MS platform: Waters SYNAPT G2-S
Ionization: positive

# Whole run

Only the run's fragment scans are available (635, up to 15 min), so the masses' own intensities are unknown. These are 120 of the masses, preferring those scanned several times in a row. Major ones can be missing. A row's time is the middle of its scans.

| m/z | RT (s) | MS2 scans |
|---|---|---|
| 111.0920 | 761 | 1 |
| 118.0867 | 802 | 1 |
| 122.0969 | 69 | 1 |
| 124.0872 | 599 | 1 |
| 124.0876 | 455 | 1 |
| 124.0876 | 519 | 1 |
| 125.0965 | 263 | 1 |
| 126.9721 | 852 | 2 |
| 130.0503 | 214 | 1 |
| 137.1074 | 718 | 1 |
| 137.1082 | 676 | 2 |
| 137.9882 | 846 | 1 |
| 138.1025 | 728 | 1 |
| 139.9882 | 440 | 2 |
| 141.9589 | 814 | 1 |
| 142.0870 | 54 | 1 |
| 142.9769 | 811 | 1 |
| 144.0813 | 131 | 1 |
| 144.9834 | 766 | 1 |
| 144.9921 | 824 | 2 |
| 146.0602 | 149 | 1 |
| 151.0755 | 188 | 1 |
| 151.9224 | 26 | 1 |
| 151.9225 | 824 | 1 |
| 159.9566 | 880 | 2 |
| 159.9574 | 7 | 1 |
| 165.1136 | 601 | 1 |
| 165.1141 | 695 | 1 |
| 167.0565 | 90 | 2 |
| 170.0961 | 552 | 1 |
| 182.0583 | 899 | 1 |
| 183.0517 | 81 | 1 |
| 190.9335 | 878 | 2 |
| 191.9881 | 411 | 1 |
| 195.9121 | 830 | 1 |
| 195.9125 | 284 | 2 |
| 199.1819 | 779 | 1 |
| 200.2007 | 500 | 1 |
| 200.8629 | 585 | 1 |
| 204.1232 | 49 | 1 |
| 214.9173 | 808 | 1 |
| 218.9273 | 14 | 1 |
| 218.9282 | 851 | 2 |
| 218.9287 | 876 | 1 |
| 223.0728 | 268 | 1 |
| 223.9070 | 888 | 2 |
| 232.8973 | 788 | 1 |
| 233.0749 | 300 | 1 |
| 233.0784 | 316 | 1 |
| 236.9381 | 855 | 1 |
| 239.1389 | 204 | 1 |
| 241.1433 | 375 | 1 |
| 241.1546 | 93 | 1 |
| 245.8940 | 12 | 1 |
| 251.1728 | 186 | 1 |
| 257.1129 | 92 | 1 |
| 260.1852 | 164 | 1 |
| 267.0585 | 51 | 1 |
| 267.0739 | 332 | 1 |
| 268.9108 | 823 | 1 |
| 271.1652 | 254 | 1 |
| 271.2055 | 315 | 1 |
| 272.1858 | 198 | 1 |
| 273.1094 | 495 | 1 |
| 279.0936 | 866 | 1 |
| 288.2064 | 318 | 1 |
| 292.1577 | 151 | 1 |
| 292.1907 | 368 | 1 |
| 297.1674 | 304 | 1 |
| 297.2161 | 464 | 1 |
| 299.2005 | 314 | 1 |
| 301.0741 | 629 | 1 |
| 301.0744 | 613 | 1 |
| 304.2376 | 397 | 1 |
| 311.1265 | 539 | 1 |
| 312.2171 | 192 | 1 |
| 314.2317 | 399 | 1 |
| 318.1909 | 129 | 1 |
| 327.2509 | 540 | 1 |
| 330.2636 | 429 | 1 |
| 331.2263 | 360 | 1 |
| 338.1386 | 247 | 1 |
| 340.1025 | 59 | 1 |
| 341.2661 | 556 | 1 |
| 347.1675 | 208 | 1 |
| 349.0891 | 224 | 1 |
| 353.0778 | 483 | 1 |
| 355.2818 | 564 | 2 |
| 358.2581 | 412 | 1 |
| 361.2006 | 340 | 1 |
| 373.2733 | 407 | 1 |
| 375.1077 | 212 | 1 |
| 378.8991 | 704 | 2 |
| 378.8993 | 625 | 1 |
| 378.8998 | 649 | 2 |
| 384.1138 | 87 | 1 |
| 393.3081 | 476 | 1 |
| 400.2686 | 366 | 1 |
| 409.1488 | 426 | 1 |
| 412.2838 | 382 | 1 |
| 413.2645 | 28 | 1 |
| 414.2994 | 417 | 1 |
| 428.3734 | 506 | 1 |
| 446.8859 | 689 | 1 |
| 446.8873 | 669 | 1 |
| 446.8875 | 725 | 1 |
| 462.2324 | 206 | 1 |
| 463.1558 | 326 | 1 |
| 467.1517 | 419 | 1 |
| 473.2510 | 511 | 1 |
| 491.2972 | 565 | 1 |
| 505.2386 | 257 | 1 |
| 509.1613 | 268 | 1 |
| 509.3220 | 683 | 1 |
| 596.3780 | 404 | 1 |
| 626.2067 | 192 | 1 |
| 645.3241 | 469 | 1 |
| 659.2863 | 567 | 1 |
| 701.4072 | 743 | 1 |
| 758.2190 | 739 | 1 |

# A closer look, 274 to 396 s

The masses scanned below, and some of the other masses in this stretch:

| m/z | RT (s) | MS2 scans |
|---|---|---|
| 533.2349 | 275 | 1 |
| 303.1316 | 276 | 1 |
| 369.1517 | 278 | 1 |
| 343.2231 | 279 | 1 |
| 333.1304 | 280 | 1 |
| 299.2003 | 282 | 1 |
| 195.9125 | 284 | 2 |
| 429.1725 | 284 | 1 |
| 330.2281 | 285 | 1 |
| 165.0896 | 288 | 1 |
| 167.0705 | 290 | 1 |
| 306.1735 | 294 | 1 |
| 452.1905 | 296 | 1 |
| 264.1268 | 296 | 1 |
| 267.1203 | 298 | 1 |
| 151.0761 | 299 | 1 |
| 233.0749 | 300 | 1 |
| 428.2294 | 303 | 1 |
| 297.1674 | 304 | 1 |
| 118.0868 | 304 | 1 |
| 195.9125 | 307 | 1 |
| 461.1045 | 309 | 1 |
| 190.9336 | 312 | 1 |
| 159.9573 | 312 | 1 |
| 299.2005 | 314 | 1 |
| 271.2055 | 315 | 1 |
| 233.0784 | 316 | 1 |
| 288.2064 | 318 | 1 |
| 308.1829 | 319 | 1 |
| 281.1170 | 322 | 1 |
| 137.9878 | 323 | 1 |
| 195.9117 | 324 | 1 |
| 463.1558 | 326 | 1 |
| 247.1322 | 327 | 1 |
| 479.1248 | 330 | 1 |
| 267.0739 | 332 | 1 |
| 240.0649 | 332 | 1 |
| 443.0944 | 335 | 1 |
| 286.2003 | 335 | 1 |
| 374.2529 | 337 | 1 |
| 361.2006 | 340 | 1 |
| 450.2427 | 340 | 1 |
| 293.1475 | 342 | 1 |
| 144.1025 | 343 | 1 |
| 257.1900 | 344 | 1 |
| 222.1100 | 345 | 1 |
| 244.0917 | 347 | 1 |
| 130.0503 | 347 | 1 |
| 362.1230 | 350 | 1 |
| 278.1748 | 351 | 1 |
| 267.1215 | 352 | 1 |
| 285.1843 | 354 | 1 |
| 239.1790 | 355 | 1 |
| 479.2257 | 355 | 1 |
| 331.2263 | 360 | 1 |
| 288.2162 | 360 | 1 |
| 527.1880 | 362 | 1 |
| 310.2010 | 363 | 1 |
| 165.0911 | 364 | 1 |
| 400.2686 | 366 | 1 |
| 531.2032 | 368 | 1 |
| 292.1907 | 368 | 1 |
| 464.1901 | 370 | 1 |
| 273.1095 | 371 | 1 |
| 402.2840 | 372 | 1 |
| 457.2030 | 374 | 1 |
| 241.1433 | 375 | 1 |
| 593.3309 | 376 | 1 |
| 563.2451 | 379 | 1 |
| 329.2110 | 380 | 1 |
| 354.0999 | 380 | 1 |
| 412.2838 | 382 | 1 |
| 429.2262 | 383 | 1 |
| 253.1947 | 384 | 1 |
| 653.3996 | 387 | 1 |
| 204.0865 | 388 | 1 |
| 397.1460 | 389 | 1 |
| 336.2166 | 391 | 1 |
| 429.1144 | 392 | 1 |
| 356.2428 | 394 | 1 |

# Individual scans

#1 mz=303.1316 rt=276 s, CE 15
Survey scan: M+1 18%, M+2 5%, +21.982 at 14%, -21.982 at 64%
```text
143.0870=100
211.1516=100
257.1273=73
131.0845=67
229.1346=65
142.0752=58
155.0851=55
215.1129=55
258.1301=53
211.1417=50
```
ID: Ion formula probably C14H20N2NaO4+. Another ion of the same compound would help confirm this. Estimated probability 0.88.
Peaks:
- m/z 257.1273 C13H18N2NaO2+ (loss of CH2O2)
- m/z 229.1346 C14H17N2O+
- m/z 155.0851 C12H11+
- m/z 143.0870 C11H11+

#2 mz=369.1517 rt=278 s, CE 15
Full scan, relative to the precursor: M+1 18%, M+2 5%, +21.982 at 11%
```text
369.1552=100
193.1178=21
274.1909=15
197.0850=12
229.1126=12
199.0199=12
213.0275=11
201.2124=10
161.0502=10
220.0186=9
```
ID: Ion formula probably C16H26NaO8+. A better scan would help confirm this.

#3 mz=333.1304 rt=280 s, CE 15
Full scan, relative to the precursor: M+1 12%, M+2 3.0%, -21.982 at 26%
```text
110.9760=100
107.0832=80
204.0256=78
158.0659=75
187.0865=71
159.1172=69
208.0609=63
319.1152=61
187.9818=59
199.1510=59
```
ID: Ion formula probably C16H22NaO6+. Another ion of the same compound would help confirm this. Some main peaks are unassigned, so the spectrum may be mixed.

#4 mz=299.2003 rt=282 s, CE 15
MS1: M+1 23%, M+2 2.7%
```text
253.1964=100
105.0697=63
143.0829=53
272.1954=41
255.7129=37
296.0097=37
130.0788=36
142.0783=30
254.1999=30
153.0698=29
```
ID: Ion formula probably C20H27O2+. Some main peaks are unassigned, so the spectrum may be mixed.

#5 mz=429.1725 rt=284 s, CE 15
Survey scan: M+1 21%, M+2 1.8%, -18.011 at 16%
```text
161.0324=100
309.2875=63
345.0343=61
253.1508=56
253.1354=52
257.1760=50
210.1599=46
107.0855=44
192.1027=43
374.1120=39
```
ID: Ion formula C18H30NaO10+; adduct and structure open. A better scan would help confirm this. Some main peaks are unassigned, so the spectrum may be mixed.

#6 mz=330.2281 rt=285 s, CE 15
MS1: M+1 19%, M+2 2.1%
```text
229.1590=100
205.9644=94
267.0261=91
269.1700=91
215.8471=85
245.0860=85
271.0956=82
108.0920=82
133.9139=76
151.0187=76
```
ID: Ion formula probably C17H32NO5+. Some main peaks are unassigned, so the spectrum may be mixed.

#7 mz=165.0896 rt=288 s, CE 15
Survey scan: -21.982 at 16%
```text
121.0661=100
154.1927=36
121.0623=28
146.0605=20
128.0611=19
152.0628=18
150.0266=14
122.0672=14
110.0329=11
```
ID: Ion formula C10H13O2+; adduct and structure open. A better scan would help confirm this. Some main peaks are unassigned, so the spectrum may be mixed.

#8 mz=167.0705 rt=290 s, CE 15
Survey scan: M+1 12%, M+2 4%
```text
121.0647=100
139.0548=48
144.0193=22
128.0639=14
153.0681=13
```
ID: C9H11O3+; most likely C9H10O3 as [M+H]+. No structure assigned. Estimated probability 0.73.
Peaks:
- m/z 121.0647 C8H9O+ (loss of CH2O2)

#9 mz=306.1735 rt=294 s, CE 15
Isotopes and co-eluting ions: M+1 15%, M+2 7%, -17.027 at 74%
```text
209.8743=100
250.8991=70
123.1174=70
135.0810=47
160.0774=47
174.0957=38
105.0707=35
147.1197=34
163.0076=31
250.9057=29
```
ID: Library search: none. No confident formula. Small ions: 123.1174 C9H15+, 105.0707 C8H9+.

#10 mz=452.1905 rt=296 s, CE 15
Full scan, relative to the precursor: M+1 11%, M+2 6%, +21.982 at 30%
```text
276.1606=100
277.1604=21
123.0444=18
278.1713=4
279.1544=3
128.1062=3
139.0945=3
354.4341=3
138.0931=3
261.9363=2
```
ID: C22H30NO9+; most likely C22H29NO9 as [M+H]+. No structure assigned. A better scan would help confirm this. Estimated probability 0.87.
Peaks:
- m/z 277.1604 C20H21O+
- m/z 276.1606 C16H22NO3+
- m/z 123.0444 C7H7O2+

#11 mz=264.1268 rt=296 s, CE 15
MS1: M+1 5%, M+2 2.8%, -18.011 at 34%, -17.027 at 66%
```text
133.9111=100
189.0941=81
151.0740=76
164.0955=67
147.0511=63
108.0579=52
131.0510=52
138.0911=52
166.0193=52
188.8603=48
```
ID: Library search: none. No confident formula. Neutral losses: C2H5NO2 to 189.0941.

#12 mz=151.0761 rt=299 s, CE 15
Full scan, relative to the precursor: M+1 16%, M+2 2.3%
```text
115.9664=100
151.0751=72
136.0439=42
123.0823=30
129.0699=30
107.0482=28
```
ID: Ion formula C9H11O2+; adduct and structure open. A better scan would help confirm this.

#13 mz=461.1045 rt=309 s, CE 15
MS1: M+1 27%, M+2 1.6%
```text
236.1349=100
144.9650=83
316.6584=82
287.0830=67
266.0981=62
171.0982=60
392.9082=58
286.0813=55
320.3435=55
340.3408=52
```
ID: Ion formula probably C22H21O11+. A better scan would help confirm this. Some main peaks are unassigned, so the spectrum may be mixed.

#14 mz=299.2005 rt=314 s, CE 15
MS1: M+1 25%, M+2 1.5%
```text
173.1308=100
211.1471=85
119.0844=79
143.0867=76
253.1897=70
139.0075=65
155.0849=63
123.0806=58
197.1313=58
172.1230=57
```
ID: Ion formula probably C20H27O2+. Some main peaks are unassigned, so the spectrum may be mixed.

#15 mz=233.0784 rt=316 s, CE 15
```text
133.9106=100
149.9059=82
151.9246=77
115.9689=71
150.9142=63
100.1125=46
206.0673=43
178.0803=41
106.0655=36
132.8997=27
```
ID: Reads as inorganic or metal-containing ion. A better scan would help confirm this. Estimated probability 0.78. The spectrum may be mixed.

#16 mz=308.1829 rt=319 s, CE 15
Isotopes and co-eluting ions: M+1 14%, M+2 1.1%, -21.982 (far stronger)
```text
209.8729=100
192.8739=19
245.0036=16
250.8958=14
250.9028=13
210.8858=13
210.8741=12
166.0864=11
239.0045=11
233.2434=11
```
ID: Ion formula probably C15H27NNaO4+. Another ion of the same compound would help confirm this. Some main peaks are unassigned, so the spectrum may be mixed.

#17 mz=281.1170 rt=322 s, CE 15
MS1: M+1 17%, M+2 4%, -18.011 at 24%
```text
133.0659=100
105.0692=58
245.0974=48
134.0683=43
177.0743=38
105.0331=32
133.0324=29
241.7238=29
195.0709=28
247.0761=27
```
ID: Ion formula probably C18H17O3+. Some main peaks are unassigned, so the spectrum may be mixed.

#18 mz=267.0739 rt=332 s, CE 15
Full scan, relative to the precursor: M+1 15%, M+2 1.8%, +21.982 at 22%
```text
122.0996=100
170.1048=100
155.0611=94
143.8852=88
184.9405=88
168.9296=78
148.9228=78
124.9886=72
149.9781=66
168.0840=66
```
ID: Ion formula probably C13H12N2NaO3+. A better scan would help confirm this. Some main peaks are unassigned, so the spectrum may be mixed.

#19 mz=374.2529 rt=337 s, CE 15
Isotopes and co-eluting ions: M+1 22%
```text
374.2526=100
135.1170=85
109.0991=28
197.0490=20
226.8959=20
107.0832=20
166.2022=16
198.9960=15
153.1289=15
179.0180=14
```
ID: Ion formula probably C19H36NO6+. A better scan would help confirm this.

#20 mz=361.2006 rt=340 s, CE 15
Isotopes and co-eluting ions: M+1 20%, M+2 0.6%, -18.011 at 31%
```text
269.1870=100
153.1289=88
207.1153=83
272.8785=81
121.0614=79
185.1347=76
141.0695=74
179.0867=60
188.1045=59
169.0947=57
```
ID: Ion formula probably C21H29O5+. Some main peaks are unassigned, so the spectrum may be mixed.

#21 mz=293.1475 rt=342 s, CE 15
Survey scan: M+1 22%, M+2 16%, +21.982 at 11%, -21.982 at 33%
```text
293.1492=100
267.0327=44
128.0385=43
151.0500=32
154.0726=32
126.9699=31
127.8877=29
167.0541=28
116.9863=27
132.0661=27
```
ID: Ion formula C13H22N2NaO4+; adduct and structure open. A better scan would help confirm this.

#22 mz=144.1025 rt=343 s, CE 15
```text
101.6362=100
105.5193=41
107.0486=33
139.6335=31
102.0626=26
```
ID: Ion formula probably C7H14NO2+. Possibly formed in the source. Some main peaks are unassigned, so the spectrum may be mixed. The spectrum may be mixed.

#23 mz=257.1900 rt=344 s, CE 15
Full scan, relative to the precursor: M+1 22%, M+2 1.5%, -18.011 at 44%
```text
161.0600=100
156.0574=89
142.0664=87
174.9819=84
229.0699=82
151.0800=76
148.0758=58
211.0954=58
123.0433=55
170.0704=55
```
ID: Ion formula C18H25O+; adduct and structure open. A better scan would help confirm this. Some main peaks are unassigned, so the spectrum may be mixed.

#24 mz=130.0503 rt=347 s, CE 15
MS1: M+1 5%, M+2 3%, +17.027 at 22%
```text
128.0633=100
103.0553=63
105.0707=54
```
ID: Ion formula probably C5H8NO3+. A better scan would help confirm this. Some main peaks are unassigned, so the spectrum may be mixed.

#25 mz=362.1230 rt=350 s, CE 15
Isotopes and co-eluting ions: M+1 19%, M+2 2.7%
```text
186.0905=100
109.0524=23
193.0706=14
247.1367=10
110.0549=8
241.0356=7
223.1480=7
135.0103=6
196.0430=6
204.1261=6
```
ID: Ion formula probably C18H20NO7+. Estimated probability 0.58.
Peaks:
- m/z 241.0356 C10H9O7+
- m/z 193.0706 C7H13O6+
- m/z 186.0905 C12H12NO+

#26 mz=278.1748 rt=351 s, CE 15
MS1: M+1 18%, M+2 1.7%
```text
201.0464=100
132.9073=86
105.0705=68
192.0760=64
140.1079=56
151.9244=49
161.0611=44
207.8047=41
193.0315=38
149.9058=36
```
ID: Ion formula probably C16H24NO3+. Some main peaks are unassigned, so the spectrum may be mixed.

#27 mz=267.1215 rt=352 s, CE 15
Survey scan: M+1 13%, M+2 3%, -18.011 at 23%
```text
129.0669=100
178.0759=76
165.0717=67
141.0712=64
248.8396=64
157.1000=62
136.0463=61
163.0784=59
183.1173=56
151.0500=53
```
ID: Ion formula probably C14H19O5+. A better scan would help confirm this. Some main peaks are unassigned, so the spectrum may be mixed.

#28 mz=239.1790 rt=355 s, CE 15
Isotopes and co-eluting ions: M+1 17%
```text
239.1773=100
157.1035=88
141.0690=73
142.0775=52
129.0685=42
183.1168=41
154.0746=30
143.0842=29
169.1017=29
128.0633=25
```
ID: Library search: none. No confident formula. Neutral losses: C4H8 to 183.1168. Small ions: 169.1017 C13H13+.

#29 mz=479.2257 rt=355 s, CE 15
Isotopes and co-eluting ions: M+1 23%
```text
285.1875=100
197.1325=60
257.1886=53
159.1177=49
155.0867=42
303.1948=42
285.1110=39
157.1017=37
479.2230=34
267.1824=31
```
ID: Ion formula probably C25H35O9+. Estimated probability 0.53.
Peaks:
- m/z 479.2230 C25H35O9+ (precursor)
- m/z 303.1948 C19H27O3+
- m/z 285.1875 C19H25O2+
- m/z 285.1110 C17H17O4+
- m/z 267.1824 C12H27O6+
- m/z 257.1886 C18H25O+
- m/z 197.1325 C15H17+
- m/z 159.1177 C12H15+
- m/z 157.1017 C12H13+
- m/z 155.0867 C12H11+

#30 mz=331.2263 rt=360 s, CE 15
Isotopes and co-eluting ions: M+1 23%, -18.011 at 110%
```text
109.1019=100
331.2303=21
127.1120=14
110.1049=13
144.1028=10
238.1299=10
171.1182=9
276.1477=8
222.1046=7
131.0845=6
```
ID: Ion formula probably C21H31O3+. Estimated probability 0.81.
Peaks:
- m/z 331.2303 C21H31O3+ (precursor)
- m/z 171.1182 C13H15+
- m/z 131.0845 C10H11+
- m/z 127.1120 C8H15O+
- m/z 109.1019 C8H13+

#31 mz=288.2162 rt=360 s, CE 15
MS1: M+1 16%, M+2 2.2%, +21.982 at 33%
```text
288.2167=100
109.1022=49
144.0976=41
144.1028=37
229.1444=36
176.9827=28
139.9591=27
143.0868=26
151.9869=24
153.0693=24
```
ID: Ion formula probably C15H30NO4+. Some main peaks are unassigned, so the spectrum may be mixed.

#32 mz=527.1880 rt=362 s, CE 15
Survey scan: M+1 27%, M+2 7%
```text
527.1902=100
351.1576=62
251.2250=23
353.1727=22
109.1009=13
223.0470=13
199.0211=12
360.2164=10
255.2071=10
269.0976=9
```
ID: Ion formula probably C26H32NaO10+. Estimated probability 0.54.
Peaks:
- m/z 527.1902 C26H32NaO10+ (precursor)
- m/z 351.1576 C20H24NaO4+
- m/z 223.0470 C7H11O8+
- m/z 199.0211 C6H8NaO6+
- m/z 109.1009 C8H13+

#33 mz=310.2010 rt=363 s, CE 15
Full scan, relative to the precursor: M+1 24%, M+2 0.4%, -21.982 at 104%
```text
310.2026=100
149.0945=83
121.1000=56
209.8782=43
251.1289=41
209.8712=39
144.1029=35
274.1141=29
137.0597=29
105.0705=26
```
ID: Ion formula probably C17H28NO4+. Some main peaks are unassigned, so the spectrum may be mixed.

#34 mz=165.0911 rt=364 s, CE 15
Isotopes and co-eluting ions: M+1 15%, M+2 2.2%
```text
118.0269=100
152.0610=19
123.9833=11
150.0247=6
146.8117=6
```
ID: Ion formula C10H13O2+; adduct and structure open. A better scan would help confirm this. Some main peaks are unassigned, so the spectrum may be mixed.

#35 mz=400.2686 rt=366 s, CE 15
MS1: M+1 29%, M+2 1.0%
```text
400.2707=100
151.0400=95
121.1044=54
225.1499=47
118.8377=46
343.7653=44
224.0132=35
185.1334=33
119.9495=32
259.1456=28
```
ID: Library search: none. No confident formula.

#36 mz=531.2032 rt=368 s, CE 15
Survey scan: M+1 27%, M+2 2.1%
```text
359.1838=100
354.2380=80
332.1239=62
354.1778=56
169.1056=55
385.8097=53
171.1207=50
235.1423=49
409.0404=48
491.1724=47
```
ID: Ion formula probably C22H36NaO13+. A better scan would help confirm this.

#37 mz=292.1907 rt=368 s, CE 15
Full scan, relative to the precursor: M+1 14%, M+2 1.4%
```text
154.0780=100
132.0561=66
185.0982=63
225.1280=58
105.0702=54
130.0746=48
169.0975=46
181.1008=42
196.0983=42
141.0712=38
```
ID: Ion formula probably C17H26NO3+. Some main peaks are unassigned, so the spectrum may be mixed.

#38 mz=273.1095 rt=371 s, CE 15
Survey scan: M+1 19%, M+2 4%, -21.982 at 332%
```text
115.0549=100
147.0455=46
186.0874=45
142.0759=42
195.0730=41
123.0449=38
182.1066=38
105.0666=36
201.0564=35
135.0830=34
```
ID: Ion formula C14H18NaO4+; adduct and structure open. Another ion of the same compound would help confirm this.

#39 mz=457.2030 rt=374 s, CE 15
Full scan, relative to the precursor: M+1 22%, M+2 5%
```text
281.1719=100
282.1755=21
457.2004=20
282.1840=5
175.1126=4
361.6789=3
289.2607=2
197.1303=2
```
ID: Reads as metal adduct ion. Estimated probability 0.64.

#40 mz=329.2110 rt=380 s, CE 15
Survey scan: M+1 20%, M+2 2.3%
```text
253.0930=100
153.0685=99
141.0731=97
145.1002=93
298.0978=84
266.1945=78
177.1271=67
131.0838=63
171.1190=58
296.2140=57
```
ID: Ion formula probably C21H29O3+. Some main peaks are unassigned, so the spectrum may be mixed.

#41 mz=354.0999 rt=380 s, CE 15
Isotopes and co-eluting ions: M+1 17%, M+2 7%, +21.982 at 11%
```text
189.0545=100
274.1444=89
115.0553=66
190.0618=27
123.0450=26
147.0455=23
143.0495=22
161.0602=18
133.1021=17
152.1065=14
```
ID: C16H20NO6S+; most likely C16H19NO6S as [M+H]+. No structure assigned. A better scan would help confirm this. Estimated probability 0.88.
Peaks:
- m/z 274.1444 C16H20NO3+ (loss of SO3)
- m/z 189.0545 C11H9O3+
- m/z 161.0602 C10H9O2+
- m/z 152.1065 C9H14NO+
- m/z 147.0455 C9H7O2+
- m/z 143.0495 C10H7O+
- m/z 133.1021 C10H13+
- m/z 123.0450 C7H7O2+
- m/z 115.0553 C9H7+

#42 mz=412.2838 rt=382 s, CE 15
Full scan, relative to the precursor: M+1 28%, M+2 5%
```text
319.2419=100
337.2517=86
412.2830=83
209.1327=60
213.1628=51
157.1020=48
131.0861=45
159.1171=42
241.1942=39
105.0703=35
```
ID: C26H38NO3+; most likely C26H41NO5 as [M+H-2H2O]+. No structure assigned. Estimated probability 0.85.
Peaks:
- m/z 412.2830 C26H38NO3+ (precursor)
- m/z 337.2517 C24H33O+ (loss of C2H5NO2)
- m/z 319.2419 C24H31+ (loss of C2H7NO3)
- m/z 241.1942 C18H25+
- m/z 213.1628 C16H21+
- m/z 209.1327 C16H17+
- m/z 159.1171 C12H15+
- m/z 157.1020 C12H13+
- m/z 131.0861 C10H11+
- m/z 105.0703 C8H9+

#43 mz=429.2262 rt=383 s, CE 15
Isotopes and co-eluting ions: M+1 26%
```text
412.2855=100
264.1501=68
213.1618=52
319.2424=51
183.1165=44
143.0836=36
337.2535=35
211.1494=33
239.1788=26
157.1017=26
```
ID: Ion formula probably C25H33O6+. A better scan would help confirm this. Estimated probability 0.78.
Peaks:
- m/z 239.1788 C18H23+
- m/z 211.1494 C16H19+
- m/z 183.1165 C14H15+
- m/z 157.1017 C12H13+

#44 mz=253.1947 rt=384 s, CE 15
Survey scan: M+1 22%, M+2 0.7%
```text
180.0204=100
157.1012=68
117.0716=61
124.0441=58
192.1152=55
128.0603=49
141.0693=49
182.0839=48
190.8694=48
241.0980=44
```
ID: Ion formula probably C19H25+. Another ion of the same compound would help confirm this. Some main peaks are unassigned, so the spectrum may be mixed.

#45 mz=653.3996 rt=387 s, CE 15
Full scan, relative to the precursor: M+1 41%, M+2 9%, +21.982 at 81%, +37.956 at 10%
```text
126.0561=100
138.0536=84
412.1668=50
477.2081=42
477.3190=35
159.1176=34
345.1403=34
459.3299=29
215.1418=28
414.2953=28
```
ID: C34H57N2O10+; most likely C34H56N2O10 as [M+H]+. No structure assigned. A better scan would help confirm this. Estimated probability 0.92.
Peaks:
- m/z 345.1403 C25H17N2+
- m/z 215.1418 C15H19O+
- m/z 159.1176 C12H15+
- m/z 126.0561 C6H8NO2+

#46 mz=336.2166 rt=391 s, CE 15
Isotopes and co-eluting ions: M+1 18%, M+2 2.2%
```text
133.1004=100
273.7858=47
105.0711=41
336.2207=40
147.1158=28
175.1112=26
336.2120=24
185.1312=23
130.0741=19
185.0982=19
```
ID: Ion formula probably C19H30NO4+. A better scan would help confirm this. Estimated probability 0.82.
Peaks:
- m/z 336.2207 C19H30NO4+ (precursor)
- m/z 185.1312 C14H17+
- m/z 175.1112 C12H15O+
- m/z 147.1158 C11H15+
- m/z 133.1004 C10H13+
- m/z 105.0711 C8H9+

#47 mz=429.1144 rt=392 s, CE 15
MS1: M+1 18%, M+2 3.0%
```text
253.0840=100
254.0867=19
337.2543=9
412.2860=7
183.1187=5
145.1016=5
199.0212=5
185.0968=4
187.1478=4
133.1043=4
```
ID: Ion formula probably C20H22NaO9+. A better scan would help confirm this. Estimated probability 0.79.
Peaks:
- m/z 253.0840 C14H14NaO3+
- m/z 199.0212 C6H8NaO6+
- m/z 187.1478 C14H19+
- m/z 185.0968 C13H13O+
- m/z 145.1016 C11H13+

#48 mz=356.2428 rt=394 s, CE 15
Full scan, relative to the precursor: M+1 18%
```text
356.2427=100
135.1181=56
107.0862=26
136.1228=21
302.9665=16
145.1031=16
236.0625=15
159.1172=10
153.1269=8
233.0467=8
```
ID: Ion formula probably C19H34NO5+. A better scan would help confirm this.

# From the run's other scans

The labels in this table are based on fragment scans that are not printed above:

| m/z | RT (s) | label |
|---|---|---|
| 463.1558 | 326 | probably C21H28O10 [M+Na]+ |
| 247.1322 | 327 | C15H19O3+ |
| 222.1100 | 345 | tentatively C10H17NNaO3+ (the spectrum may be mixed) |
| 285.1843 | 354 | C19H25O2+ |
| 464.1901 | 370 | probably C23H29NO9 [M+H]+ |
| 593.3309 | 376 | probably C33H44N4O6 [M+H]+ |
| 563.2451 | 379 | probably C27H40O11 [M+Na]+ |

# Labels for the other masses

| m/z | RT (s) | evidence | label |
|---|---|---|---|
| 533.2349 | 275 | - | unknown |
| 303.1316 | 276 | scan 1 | tentatively C14H20N2NaO4+ |
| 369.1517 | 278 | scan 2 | tentatively C16H26NaO8+ |
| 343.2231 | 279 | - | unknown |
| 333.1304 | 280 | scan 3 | tentatively C16H22NaO6+ (the spectrum may be mixed) |
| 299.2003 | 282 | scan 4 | tentatively C20H27O2+ (the spectrum may be mixed) |
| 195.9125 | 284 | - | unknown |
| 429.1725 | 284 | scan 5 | probably C18H30NaO10+ (the spectrum may be mixed) |
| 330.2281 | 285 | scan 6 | tentatively C17H32NO5+ (the spectrum may be mixed) |
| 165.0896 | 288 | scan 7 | probably C10H13O2+ (the spectrum may be mixed) |
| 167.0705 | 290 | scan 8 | probably C9H10O3 [M+H]+ |
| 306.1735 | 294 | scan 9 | unknown |
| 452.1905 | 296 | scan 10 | probably C22H29NO9 [M+H]+ |
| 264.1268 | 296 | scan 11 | unknown |
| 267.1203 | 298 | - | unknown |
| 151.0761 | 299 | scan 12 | probably C9H11O2+ |
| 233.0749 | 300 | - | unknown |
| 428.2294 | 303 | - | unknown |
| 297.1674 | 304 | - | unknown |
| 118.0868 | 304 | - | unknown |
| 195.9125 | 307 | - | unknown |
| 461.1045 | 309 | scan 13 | tentatively C22H21O11+ (the spectrum may be mixed) |
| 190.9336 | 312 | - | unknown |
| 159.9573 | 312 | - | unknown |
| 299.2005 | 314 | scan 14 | tentatively C20H27O2+ (the spectrum may be mixed) |
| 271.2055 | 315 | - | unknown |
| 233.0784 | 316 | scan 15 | probably an inorganic or metal-containing ion |
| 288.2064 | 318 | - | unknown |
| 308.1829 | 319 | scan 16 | tentatively C15H27NNaO4+ (the spectrum may be mixed) |
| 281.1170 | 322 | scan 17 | tentatively C18H17O3+ (the spectrum may be mixed) |
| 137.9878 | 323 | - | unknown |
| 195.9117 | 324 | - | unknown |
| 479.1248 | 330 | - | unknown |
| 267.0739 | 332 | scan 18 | tentatively C13H12N2NaO3+ (the spectrum may be mixed) |
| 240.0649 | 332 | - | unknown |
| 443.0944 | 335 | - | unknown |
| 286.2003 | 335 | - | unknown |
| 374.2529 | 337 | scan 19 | tentatively C19H36NO6+ |
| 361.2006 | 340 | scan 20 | tentatively C21H29O5+ (the spectrum may be mixed) |
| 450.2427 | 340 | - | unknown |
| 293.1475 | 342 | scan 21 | probably C13H22N2NaO4+ |
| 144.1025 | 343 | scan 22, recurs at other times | tentatively C7H14NO2+ (the spectrum may be mixed) (perhaps background, or a peak's tail) |
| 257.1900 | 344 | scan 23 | probably C18H25O+ (the spectrum may be mixed) |
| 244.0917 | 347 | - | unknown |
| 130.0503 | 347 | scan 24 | tentatively C5H8NO3+ (the spectrum may be mixed) |
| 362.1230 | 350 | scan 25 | tentatively C18H20NO7+ |
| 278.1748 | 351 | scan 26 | tentatively C16H24NO3+ (the spectrum may be mixed) |
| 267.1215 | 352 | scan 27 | tentatively C14H19O5+ (the spectrum may be mixed) |
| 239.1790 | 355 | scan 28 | unknown |
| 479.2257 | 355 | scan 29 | tentatively C25H35O9+ |
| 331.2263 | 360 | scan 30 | tentatively C21H31O3+ |
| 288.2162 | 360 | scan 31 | tentatively C15H30NO4+ (the spectrum may be mixed) |
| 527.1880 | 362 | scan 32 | tentatively C26H32NaO10+ |
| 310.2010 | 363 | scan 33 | tentatively C17H28NO4+ (the spectrum may be mixed) |
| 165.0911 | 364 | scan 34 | probably C10H13O2+ (the spectrum may be mixed) |
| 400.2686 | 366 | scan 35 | unknown |
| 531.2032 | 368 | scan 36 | tentatively C22H36NaO13+ |
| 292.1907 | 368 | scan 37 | tentatively C17H26NO3+ (the spectrum may be mixed) |
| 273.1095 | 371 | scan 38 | probably C14H18NaO4+ |
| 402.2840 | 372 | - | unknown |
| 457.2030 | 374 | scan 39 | probably a metal adduct ion |
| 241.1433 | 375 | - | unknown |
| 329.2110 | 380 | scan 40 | tentatively C21H29O3+ (the spectrum may be mixed) |
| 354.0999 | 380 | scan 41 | probably C16H19NO6S [M+H]+ |
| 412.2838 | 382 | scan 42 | probably C26H41NO5 [M+H-2H2O]+ |
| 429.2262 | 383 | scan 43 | tentatively C25H33O6+ |
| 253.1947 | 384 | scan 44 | tentatively C19H25+ (the spectrum may be mixed) |
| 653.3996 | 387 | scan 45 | probably C34H56N2O10 [M+H]+ |
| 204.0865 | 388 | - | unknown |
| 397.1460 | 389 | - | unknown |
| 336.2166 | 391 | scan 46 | tentatively C19H30NO4+ |
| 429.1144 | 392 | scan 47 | tentatively C20H22NaO9+ |
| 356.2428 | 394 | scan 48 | tentatively C19H34NO5+ |